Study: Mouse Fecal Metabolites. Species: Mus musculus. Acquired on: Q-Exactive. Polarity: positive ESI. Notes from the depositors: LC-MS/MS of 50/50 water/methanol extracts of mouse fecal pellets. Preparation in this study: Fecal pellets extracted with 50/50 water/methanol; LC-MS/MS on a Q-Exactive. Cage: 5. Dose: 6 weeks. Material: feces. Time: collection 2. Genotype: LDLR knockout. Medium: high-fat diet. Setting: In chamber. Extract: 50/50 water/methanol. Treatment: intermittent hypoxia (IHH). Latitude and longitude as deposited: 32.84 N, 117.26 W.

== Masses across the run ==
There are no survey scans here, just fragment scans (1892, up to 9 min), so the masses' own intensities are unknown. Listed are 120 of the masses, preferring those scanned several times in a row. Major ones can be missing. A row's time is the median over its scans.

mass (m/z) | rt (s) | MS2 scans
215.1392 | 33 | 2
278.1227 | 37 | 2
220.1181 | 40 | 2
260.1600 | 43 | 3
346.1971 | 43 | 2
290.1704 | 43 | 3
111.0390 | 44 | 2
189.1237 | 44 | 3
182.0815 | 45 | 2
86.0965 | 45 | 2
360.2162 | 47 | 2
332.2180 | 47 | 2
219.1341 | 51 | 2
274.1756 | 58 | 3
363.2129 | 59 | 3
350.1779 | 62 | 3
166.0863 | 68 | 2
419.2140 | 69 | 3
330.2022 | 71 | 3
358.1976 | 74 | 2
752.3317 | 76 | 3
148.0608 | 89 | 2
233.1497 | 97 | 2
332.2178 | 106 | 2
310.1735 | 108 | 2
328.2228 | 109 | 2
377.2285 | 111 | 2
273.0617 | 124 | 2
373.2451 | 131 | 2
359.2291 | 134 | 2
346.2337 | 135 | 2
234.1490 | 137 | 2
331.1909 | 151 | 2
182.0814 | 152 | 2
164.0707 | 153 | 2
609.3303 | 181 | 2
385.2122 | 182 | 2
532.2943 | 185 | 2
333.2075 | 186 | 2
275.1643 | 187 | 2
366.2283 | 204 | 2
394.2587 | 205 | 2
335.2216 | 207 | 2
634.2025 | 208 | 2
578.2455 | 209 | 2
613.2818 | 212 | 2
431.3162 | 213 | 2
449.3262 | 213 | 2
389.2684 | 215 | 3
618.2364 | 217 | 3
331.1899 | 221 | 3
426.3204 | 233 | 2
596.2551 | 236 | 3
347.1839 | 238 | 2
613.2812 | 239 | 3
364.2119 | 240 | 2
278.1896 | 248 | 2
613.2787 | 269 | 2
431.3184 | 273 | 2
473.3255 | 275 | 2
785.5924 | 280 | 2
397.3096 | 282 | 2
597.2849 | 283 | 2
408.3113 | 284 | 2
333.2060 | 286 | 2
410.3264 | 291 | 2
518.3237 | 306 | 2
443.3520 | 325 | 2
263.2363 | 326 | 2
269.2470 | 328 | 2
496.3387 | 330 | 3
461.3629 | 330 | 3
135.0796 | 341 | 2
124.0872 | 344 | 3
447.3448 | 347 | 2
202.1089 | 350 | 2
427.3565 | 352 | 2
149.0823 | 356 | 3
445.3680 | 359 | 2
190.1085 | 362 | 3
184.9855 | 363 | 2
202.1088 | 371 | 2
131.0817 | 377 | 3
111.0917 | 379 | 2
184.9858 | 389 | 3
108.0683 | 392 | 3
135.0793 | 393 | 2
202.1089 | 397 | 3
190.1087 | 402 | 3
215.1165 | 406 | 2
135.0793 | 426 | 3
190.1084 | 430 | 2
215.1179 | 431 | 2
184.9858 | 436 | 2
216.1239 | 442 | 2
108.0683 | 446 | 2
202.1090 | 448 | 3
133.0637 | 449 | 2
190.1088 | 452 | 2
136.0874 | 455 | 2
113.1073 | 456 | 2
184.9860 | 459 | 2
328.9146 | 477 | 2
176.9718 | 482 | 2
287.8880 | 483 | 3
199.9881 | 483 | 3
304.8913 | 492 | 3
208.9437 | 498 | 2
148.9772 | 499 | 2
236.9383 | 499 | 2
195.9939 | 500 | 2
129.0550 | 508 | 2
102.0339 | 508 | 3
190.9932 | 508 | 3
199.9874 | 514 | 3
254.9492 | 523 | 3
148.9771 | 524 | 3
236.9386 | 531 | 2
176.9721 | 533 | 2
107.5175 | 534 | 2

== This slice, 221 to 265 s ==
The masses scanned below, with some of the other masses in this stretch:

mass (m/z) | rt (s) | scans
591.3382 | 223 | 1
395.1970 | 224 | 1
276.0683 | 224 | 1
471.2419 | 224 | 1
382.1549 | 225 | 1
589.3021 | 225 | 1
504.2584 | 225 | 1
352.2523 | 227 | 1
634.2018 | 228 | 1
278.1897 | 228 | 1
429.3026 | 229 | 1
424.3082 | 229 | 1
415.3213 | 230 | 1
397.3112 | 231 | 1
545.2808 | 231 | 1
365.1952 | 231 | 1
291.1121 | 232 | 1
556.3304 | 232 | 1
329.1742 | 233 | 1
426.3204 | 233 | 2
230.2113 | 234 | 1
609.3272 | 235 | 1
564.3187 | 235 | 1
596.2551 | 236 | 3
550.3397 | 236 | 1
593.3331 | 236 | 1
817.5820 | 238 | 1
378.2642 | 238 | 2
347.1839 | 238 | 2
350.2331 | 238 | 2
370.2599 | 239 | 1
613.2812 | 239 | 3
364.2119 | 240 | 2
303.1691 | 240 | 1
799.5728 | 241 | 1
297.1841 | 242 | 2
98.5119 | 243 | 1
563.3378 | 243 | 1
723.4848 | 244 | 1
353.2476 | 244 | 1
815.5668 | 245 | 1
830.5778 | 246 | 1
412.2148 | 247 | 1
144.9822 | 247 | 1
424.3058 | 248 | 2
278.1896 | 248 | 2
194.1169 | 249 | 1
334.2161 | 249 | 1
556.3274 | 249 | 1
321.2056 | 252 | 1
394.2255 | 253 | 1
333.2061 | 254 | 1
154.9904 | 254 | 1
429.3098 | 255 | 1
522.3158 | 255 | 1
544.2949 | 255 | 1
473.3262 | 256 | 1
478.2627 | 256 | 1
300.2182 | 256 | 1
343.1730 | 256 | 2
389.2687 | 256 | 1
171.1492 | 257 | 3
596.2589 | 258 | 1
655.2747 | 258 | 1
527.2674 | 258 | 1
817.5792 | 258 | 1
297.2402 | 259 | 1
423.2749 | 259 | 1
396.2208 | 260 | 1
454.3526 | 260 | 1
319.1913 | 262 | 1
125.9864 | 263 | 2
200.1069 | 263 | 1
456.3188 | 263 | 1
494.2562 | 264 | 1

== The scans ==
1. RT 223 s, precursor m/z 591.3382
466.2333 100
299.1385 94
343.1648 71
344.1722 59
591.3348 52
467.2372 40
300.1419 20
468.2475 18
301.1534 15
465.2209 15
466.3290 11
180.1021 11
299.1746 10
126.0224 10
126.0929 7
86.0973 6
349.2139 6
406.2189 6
Small ions: 86.0973 C5H12N+.

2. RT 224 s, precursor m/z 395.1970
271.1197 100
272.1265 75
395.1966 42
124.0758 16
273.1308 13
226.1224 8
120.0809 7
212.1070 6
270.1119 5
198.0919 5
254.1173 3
Ion formula probably C23H27N2O4+. (p = 0.81).
Fragment ions:
- 395.1966: C23H27N2O4+ precursor
- 272.1265: C16H18NO3+
- 271.1197: C16H17NO3+•
- 270.1119: C16H16NO3+
- 226.1224: C15H16NO+
- 212.1070: C14H14NO+
- 198.0919: C13H12NO+
- 124.0758: C7H10NO+
- 120.0809: C8H10N+

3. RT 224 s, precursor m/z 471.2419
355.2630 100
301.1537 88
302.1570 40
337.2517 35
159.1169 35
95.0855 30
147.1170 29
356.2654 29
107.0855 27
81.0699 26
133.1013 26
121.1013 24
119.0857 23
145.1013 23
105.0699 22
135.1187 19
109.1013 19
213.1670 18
Ion formula probably C24H39O7S+. (p = 0.74). Class: Steroids and steroid derivatives.
Fragment ions:
- 213.1670: C13H25S+
- 159.1169: C12H15+
- 147.1170: C11H15+
- 145.1013: C11H13+
- 133.1013: C10H13+
- 121.1013: C9H13+
- 119.0857: C9H11+
- 109.1013: C8H13+
- 107.0855: C8H11+
- 105.0699: C8H9+
- 95.0855: C7H11+
- 81.0699: C6H9+

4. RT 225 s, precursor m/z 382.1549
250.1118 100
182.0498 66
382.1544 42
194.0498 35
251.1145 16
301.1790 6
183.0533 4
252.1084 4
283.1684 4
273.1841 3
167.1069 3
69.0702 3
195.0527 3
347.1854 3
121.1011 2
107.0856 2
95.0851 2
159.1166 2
[M+H]+ of C16H23N5O4S, probably CSc1nc(NCC=C(C)C)c2ncn(C3OC(CO)C(O)C3O)c2n1. (p = 0.74). Class: Purine nucleosides.
Structure candidates for C16H23N5O4S [M+H]+, most likely first:
- CSc1nc(NCC=C(C)C)c2ncn(C3OC(CO)C(O)C3O)c2n1: 74%
- something else: 26%
Fragment ions:
- 382.1544: C16H24N5O4S+ precursor
- 250.1118: C11H16N5S+ (piece *n1cnc2c(NCC=C(C)C)nc(SC)nc21)
- 194.0498: C7H8N5S+
- 182.0498: C6H8N5S+

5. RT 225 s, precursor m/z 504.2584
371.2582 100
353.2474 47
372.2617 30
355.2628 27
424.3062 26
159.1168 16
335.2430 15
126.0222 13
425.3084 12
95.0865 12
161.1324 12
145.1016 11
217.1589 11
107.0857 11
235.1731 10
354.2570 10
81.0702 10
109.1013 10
Ion formula probably C24H42NO8S+.

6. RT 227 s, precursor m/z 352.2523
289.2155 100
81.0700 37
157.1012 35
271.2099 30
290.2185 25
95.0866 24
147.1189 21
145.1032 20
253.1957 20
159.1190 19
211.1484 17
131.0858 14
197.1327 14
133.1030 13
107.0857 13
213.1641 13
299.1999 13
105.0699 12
Small ions: 131.0858 C10H11+, 107.0857 C8H11+, 105.0699 C8H9+, 95.0866 C7H11+, 81.0700 C6H9+.

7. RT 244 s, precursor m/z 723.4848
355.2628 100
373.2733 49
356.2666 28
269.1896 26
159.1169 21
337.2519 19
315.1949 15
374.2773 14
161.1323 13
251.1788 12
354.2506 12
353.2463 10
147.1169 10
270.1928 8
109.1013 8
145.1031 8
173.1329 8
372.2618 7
Small ions: 173.1329 C13H17+, 161.1323 C12H17+, 159.1169 C12H15+, 147.1169 C11H15+, 109.1013 C8H13+.

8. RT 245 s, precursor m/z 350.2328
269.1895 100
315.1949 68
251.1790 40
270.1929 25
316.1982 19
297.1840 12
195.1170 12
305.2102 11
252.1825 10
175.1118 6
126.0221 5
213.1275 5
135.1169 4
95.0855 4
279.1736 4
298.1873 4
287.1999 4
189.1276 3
[M+NH4]+ of C20H28O4; a weak lead is CC(C)(O)c1ccc2c(c1)C(O)CC1C(C)(C(=O)O)CCCC21C or something close to it. (p = 0.65).
Structure candidates for C20H28O4 [M+NH4]+, most likely first:
- CC(C)(O)c1ccc2c(c1)C(O)CC1C(C)(C(=O)O)CCCC21C: 28%
- CC(CO)c1ccc2c(c1)C(O)CC1C(C)(C(=O)O)CCCC21C: 12%
- 1beta,7beta-Dihydroxydehydroabietic acid, CC(C)c1ccc2c(c1)C(O)CC1C(C)(C(=O)O)CCC(O)C21C: 5%
- CC(C)(O)c1ccc2c(c1)CCC1C(C)(C(=O)O)CCC(O)C21C: 3%
- CC(O)(CO)c1ccc2c(c1)CCC1C(C)(C(=O)O)CCCC21C: 3%
- something else: 49%
Fragment ions:
- 315.1949: C20H27O3+ (H2O + NH3 lost)
- 305.2102: C19H29O3+ (CH3NO lost)
- 297.1840: C20H25O2+ (2 H2O + NH3 lost)
- 269.1895: C19H25O+
- 251.1790: C19H23+
- 175.1118: C12H15O+
- 135.1169: C10H15+
- 95.0855: C7H11+

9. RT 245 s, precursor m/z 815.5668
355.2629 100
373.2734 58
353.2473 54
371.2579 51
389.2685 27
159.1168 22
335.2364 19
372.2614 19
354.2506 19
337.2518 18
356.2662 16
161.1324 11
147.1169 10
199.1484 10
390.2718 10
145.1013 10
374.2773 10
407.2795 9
Small ions: 161.1324 C12H17+, 159.1168 C12H15+, 147.1169 C11H15+, 145.1013 C11H13+.

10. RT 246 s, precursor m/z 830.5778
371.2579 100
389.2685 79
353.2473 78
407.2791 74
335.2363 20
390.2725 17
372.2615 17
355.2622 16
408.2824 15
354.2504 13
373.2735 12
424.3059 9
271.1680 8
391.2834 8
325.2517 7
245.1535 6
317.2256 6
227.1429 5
Likely 3-Dehydrocholic acid, CC(CCC(=O)O)C1CCC2C3C(O)CC4CC(=O)CCC4(C)C3CC(O)C12C or a close isomer (C24H38O5, [2M+NH4]+). (p = 0.77). Class: Steroids and steroid derivatives. This ion alone may not settle the call.
Fragment ions:
- 424.3059: C24H42NO5+
- 407.2791: C24H39O5+
- 391.2834: C24H39O4+
- 389.2685: C24H37O4+
- 373.2735: C24H37O3+
- 371.2579: C24H35O3+
- 355.2622: C24H35O2+
- 353.2473: C24H33O2+
- 335.2363: C24H31O+
- 325.2517: C23H33O+
- 317.2256: C24H29+
- 271.1680: C18H23O2+
- 245.1535: C16H21O2+
- 227.1429: C16H19O+

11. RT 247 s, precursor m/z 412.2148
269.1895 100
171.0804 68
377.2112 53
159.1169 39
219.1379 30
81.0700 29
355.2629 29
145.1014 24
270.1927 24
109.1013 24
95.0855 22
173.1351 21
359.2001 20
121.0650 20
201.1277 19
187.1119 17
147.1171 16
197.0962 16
Ion formula probably C21H34NO5S+. (p = 0.53).
Fragment ions:
- 269.1895: C19H25O+
- 219.1379: C14H19O2+
- 201.1277: C14H17O+
- 197.0962: C14H13O+
- 187.1119: C13H15O+
- 173.1351: C10H21S+
- 171.0804: C12H11O+
- 159.1169: C12H15+
- 147.1171: C11H15+
- 145.1014: C11H13+
- 121.0650: C8H9O+
- 109.1013: C8H13+
- 95.0855: C7H11+
- 81.0700: C6H9+

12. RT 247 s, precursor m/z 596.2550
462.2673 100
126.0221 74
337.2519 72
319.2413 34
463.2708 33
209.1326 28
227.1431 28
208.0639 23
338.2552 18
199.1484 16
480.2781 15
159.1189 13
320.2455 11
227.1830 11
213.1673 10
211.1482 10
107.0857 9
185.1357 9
[M+H]+ of C26H45NO10S2; a weak lead is 3-Sulfocholyltaurine, CC(CCC(=O)NCCS(=O)(=O)O)C1CCC2C3C(O)CC4CC(OS(=O)(=O)O)CCC4(C)C3CC(O)C12C or something close to it. (p = 0.52). Class: Steroids and steroid derivatives.
Structure candidates for C26H45NO10S2 [M+H]+, most likely first:
- 3-Sulfocholyltaurine, CC(CCC(=O)NCCS(=O)(=O)O)C1CCC2C3C(O)CC4CC(OS(=O)(=O)O)CCC4(C)C3CC(O)C12C: 40%
- CC(CCC(=O)NCCS(=O)(=O)O)C1CCC2C3C(OS(=O)(=O)O)CC4CC(O)CCC4(C)C3CC(O)C12C: 13%
- CC(CCC(=O)NCCS(=O)(=O)O)C1CCC2C3C(OS(=O)(=O)O)C(O)C4CC(O)CCC4(C)C3CCC12C: 6%
- something else: 41%
Fragment ions:
- 462.2673: C22H40NO9+
- 337.2519: C24H33O+
- 319.2413: C24H31+
- 227.1830: C14H27S+
- 227.1431: C16H19O+
- 213.1673: C13H25S+
- 211.1482: C16H19+
- 209.1326: C16H17+
- 208.0639: C7H14NO4S+
- 199.1484: C15H19+
- 185.1357: C11H21S+
- 126.0221: C2H8NO3S+
- 107.0857: C8H11+

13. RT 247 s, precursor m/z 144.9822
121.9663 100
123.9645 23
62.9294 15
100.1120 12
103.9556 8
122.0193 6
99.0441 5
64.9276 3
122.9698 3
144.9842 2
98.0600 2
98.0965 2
Reads as inorganic or metal-containing ion. (p = 0.80)

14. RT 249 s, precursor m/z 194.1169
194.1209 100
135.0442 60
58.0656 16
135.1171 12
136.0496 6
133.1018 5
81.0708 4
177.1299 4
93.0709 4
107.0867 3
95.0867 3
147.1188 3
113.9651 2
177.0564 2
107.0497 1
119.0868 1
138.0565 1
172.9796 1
Ranked ion formulas (unconfirmed): C11H16NO2+ 0.68. If right, neutral C11H15NO2, [M+H]+. Assuming C11H16NO2+: fragments: 135.1171 C10H15+, 135.0442 C8H7O2+, 133.1018 C10H13+, 107.0867 C8H11+, 95.0867 C7H11+, 93.0709 C7H9+, 81.0708 C6H9+, 58.0656 C3H8N+. Mass differences fit C3H9N to 135.0442.

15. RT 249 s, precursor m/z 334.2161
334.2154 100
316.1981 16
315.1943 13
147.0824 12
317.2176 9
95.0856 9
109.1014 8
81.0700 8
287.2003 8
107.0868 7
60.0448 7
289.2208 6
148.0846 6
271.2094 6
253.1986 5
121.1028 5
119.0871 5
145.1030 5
Small ions: 109.1014 C8H13+, 95.0856 C7H11+, 81.0700 C6H9+, 60.0448 C2H6NO+.

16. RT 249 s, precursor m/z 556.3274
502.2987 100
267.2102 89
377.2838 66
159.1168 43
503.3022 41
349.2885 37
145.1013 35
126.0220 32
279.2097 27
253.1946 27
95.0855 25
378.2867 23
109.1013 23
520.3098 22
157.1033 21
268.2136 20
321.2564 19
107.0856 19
C29H50NO7S+; most likely C29H49NO7S as [M+H]+. No structure assigned. (p = 0.86). Class: Steroids and steroid derivatives.
Fragment ions:
- 520.3098: C29H46NO5S+ (2 H2O lost)
- 502.2987: C29H44NO4S+ (3 H2O lost)
- 377.2838: C27H37O+
- 349.2885: C26H37+
- 279.2097: C21H27+
- 267.2102: C20H27+
- 253.1946: C19H25+
- 159.1168: C12H15+
- 145.1013: C11H13+
- 126.0220: C2H8NO3S+
- 109.1013: C8H13+
- 107.0856: C8H11+
- 95.0855: C7H11+

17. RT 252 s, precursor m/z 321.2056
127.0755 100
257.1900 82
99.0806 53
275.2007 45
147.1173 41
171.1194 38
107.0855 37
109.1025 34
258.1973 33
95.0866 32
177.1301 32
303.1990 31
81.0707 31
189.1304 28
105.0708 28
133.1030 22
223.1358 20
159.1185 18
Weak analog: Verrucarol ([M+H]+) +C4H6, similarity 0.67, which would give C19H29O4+. Ranked ion formulas (unconfirmed): C19H29O4+ 0.90. If right, neutral C19H28O4, [M+H]+. Assuming C19H29O4+: fragments: 275.2007 C18H27O2+, 257.1900 C18H25O+, 147.1173 C11H15+, 127.0755 C7H11O2+, 107.0855 C8H11+, 105.0708 C8H9+, 99.0806 C6H11O+, 95.0866 C7H11+, 81.0707 C6H9+. Mass differences fit CH2O2 to 275.2007, CH2O2 + H2O to 257.1900.

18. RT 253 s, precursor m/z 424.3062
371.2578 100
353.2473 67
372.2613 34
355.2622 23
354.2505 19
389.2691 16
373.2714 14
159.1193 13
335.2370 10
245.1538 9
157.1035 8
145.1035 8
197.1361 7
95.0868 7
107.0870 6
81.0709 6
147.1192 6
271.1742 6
Appears at about the same time as scan 10, and together they fit one molecule, C24H38O5, as [2M+NH4]+ there and [M+NH4]+ here. Likely 3-Dehydrocholic acid, CC(CCC(=O)O)C1CCC2C3C(O)CC4CC(=O)CCC4(C)C3CC(O)C12C or a close isomer (C24H38O5, [M+NH4]+). (p = 0.85). Class: Steroids and steroid derivatives.
Structure candidates for C24H38O5 [M+NH4]+, most likely first:
- 3-Dehydrocholic acid, CC(CCC(=O)O)C1CCC2C3C(O)CC4CC(=O)CCC4(C)C3CC(O)C12C: 38%
- something else: 62%
Fragment ions:
- 389.2691: C24H37O4+ (H2O + NH3 lost)
- 371.2578: C24H35O3+ (2 H2O + NH3 lost)
- 353.2473: C24H33O2+
- 335.2370: C24H31O+
- 95.0868: C7H11+
- 81.0709: C6H9+

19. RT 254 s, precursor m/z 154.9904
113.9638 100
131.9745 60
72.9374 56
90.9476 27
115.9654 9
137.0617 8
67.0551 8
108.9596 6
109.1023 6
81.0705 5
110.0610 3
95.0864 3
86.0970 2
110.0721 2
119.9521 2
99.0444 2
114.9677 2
Reads as inorganic or metal-containing ion. (p = 0.80)

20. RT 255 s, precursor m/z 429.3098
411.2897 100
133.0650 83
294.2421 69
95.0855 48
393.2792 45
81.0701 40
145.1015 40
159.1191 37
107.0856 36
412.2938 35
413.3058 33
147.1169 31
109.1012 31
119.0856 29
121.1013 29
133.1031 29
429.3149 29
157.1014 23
Small ions: 157.1014 C12H13+, 147.1169 C11H15+, 145.1015 C11H13+, 121.1013 C9H13+, 119.0856 C9H11+, 109.1012 C8H13+, 107.0856 C8H11+, 95.0855 C7H11+, 81.0701 C6H9+.

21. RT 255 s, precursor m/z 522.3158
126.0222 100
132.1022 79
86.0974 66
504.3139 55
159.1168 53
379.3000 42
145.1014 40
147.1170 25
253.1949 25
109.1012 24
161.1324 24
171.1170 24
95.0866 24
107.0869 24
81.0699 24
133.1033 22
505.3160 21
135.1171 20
Small ions: 171.1170 C13H15+, 161.1324 C12H17+, 159.1168 C12H15+, 147.1170 C11H15+, 145.1014 C11H13+, 135.1171 C10H15+, 109.1012 C8H13+, 95.0866 C7H11+, 86.0974 C5H12N+, 81.0699 C6H9+. Commonly read as 86.0974 (leucine or isoleucine immonium), though other structures fit.

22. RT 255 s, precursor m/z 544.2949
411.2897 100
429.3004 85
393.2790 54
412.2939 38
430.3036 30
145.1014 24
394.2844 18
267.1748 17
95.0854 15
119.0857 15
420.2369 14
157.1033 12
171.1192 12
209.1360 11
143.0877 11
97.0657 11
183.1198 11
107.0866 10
C27H46NO8S+; most likely C27H42O8S as [M+NH4]+. No structure assigned.

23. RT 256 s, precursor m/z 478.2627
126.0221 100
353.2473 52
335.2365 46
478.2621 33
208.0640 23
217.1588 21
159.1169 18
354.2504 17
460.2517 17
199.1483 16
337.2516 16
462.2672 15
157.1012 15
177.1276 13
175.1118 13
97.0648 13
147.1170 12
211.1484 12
Ion formula C26H40NO5S+; adduct and structure open. (p = 0.99). Class: Steroids and steroid derivatives.
Structure candidates, most likely first:
- CC(CCC(=O)NCCS(=O)(=O)O)C1CCC2C3C=CC4CC(=O)CCC4(C)C3CC(O)C12C as [M+H-H2O]+ (in silico): 7%
- CC(CCC(=O)NCCS(=O)(=O)O)C1CCC2=C3CCC4CC(=O)CCC4(C)C3C=CC21C as [M+H]+ (in silico): 4%
- something else: 89%
Fragment ions:
- 478.2621: C26H40NO5S+ precursor
- 460.2517: C26H38NO4S+ (H2O lost)
- 353.2473: C24H33O2+
- 337.2516: C24H33O+
- 335.2365: C24H31O+
- 217.1588: C15H21O+
- 211.1484: C16H19+
- 208.0640: C7H14NO4S+
- 199.1483: C15H19+
- 177.1276: C12H17O+
- 175.1118: C12H15O+
- 159.1169: C12H15+
- 157.1012: C12H13+
- 147.1170: C11H15+
- 126.0221: C2H8NO3S+
- 97.0648: C6H9O+

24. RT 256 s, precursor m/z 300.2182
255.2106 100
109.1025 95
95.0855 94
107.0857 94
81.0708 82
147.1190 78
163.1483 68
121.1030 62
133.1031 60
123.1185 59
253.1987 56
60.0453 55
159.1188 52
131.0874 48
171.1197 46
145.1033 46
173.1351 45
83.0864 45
Ion formula C16H30NO4+; adduct and structure open. A better scan would help confirm this.

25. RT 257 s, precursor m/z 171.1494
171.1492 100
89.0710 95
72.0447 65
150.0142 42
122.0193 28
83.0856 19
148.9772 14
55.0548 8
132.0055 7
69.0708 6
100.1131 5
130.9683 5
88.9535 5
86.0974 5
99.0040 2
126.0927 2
[M+H]+ of C9H18N2O; best candidate, uncertain: 3-Cyclohexyl-1,1-dimethylurea, CN(C)C(=O)NC1CCCCC1. (p = 0.62).
Structure candidates for C9H18N2O [M+H]+, most likely first:
- 3-Cyclohexyl-1,1-dimethylurea, CN(C)C(=O)NC1CCCCC1: 62%
- something else: 38%
Fragment ions:
- 171.1492: C9H19N2O+ precursor
- 100.1131: C6H14N+ (C3H5NO lost)
- 89.0710: C3H9N2O+ (C6H10 lost)
- 86.0974: C5H12N+ (C4H7NO lost)
- 83.0856: C6H11+ (C3H8N2O lost)
- 72.0447: C3H6NO+ (C6H13N lost)
- 69.0708: C5H9+
- 55.0548: C4H7+

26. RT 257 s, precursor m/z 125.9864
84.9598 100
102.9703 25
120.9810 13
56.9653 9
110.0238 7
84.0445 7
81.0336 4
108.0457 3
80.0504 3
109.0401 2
Reads as calcium adduct ion (CaC3H4NO2+). (p = 0.65)

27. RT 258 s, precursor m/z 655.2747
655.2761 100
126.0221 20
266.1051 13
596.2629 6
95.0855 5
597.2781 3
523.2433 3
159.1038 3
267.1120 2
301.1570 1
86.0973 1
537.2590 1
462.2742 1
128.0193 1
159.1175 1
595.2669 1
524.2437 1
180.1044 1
Small ions: 95.0855 C7H11+, 86.0973 C5H12N+.

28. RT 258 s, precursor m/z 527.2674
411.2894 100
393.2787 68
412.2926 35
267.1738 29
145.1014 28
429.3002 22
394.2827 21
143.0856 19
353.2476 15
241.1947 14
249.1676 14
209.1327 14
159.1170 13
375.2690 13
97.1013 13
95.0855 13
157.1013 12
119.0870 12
Elutes with scan 22, and together they fit one molecule, C27H42O8S, as [M+NH4]+ there and [M+H]+ here. The ion is then C27H43O8S+.

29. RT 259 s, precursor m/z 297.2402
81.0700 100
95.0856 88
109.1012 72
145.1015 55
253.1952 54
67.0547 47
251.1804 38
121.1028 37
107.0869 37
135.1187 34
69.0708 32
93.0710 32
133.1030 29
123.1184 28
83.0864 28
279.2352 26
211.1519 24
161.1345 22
Tentatively the lipid FA 18:1;O2 (C18H34O4, [M+H-H2O]+). (p = 0.53).
Fragment ions:
- 145.1015: C11H13+
- 109.1012: C8H13+
- 95.0856: C7H11+
- 93.0710: C7H9+
- 83.0864: C6H11+
- 81.0700: C6H9+
- 69.0708: C5H9+
- 67.0547: C5H7+

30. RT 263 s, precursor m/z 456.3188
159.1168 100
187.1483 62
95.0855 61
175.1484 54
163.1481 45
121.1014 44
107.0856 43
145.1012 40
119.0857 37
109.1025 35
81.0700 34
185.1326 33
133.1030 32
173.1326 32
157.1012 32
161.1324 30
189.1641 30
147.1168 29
Ion formula probably C29H43O4+. The selected precursor is its M+1 isotope peak. (p = 0.78)

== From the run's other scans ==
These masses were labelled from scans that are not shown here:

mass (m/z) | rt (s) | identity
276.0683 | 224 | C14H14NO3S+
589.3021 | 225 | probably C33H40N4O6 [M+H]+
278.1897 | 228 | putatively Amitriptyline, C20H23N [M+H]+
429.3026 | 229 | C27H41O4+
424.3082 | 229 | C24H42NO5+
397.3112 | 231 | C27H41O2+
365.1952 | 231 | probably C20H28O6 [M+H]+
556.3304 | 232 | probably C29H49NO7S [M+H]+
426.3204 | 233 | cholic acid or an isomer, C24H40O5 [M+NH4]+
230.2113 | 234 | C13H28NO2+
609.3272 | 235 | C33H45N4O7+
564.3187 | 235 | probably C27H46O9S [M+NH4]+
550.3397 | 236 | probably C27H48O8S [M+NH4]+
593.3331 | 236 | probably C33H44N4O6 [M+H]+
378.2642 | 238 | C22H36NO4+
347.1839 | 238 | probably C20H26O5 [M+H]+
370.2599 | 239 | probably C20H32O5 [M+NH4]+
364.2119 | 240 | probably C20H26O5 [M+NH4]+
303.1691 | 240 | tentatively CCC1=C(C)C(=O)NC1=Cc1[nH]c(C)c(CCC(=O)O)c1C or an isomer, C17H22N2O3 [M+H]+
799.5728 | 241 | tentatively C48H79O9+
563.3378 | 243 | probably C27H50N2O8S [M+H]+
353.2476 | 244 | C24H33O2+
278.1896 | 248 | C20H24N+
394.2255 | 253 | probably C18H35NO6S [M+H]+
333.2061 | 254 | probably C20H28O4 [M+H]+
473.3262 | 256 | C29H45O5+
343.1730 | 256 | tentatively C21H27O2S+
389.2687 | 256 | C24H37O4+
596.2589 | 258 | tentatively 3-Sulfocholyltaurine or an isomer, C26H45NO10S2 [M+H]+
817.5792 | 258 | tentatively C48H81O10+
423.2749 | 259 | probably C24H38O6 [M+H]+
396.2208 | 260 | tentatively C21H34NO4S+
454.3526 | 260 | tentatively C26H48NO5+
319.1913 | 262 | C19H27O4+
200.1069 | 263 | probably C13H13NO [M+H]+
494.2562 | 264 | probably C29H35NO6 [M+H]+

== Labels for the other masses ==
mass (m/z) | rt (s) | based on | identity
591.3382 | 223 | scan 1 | unlabelled
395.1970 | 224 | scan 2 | tentatively C23H27N2O4+
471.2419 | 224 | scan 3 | tentatively C24H39O7S+
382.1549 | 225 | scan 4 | likely CSc1nc(NCC=C(C)C)c2ncn(C3OC(CO)C(O)C3O)c2n1, C16H23N5O4S [M+H]+
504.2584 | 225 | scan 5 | tentatively C24H42NO8S+
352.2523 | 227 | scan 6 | unlabelled
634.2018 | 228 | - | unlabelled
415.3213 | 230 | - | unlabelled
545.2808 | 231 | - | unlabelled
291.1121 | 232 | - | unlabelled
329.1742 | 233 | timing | probably [M+H-2H2O]+ of the molecule that gives 365.1952 (C20H28O6)
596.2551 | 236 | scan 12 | tentatively 3-Sulfocholyltaurine or an isomer, C26H45NO10S2 [M+H]+
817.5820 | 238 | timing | probably [2M+H]+ of the molecule that gives 426.3204 (cholic acid or an isomer)
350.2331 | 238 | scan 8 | tentatively CC(C)(O)c1ccc2c(c1)C(O)CC1C(C)(C(=O)O)CCCC21C or an isomer, C20H28O4 [M+NH4]+
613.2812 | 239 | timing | probably [M+NH4]+ of the molecule that gives 596.2551 (tentatively 3-Sulfocholyltaurine or an isomer)
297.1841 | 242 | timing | probably [M+H-2H2O]+ of the molecule that gives 350.2331 (C20H28O4)
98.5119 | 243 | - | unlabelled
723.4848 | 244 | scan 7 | unlabelled
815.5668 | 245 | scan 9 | unlabelled
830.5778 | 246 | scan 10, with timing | probably [2M+NH4]+ of the molecule that gives 424.3058 (likely 3-Dehydrocholic acid or an isomer)
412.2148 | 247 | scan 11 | tentatively C21H34NO5S+
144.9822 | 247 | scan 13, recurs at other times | probably an inorganic or metal-containing ion (perhaps background, or a peak's tail)
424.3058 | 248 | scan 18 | likely 3-Dehydrocholic acid or an isomer, C24H38O5 [M+NH4]+
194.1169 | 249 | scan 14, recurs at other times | unlabelled (perhaps background, or a peak's tail)
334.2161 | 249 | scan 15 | unlabelled
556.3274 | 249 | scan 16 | probably C29H49NO7S [M+H]+
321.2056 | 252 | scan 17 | unlabelled
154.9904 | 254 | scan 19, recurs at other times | probably an inorganic or metal-containing ion (perhaps background, or a peak's tail)
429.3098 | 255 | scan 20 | unlabelled
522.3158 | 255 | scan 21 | unlabelled
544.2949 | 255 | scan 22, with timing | probably [M+NH4]+ of the molecule that gives 527.2674 (C27H42O8S)
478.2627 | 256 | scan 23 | C26H40NO5S+
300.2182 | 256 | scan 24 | probably C16H30NO4+
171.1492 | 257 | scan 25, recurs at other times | tentatively 3-Cyclohexyl-1,1-dimethylurea, C9H18N2O [M+H]+ (perhaps background, or a peak's tail)
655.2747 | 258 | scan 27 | unlabelled
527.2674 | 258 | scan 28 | probably C27H42O8S [M+H]+
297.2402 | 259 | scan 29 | tentatively FA 18:1;O2, C18H34O4 [M+H-H2O]+
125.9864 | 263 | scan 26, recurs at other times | probably a calcium adduct ion (perhaps background, or a peak's tail)
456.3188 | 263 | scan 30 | perhaps an isotope peak of C29H43O4+

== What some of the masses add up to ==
- At 231 s, 2 masses probably come from one molecule, C20H28O6: 365.1952 [M+H]+ and 329.1742 [M+H-2H2O]+.
- At 233 s, 2 masses probably come from one molecule, cholic acid or an isomer (C24H40O5): 426.3204 [M+NH4]+ and 817.5820 [2M+H]+.
- At 236 s, 2 masses probably come from one molecule, tentatively 3-Sulfocholyltaurine or an isomer (C26H45NO10S2): 596.2551 [M+H]+ and 613.2812 [M+NH4]+.
- At 238 s, 2 masses probably come from one molecule, tentatively CC(C)(O)c1ccc2c(c1)C(O)CC1C(C)(C(=O)O)CCCC21C or an isomer (C20H28O4): 350.2331 [M+NH4]+ and 297.1841 [M+H-2H2O]+.
- At 248 s, 2 masses probably come from one molecule, likely 3-Dehydrocholic acid or an isomer (C24H38O5): 424.3058 [M+NH4]+ and 830.5778 [2M+NH4]+.
- At 258 s, 2 masses probably come from one molecule, C27H42O8S: 527.2674 [M+H]+ and 544.2949 [M+NH4]+.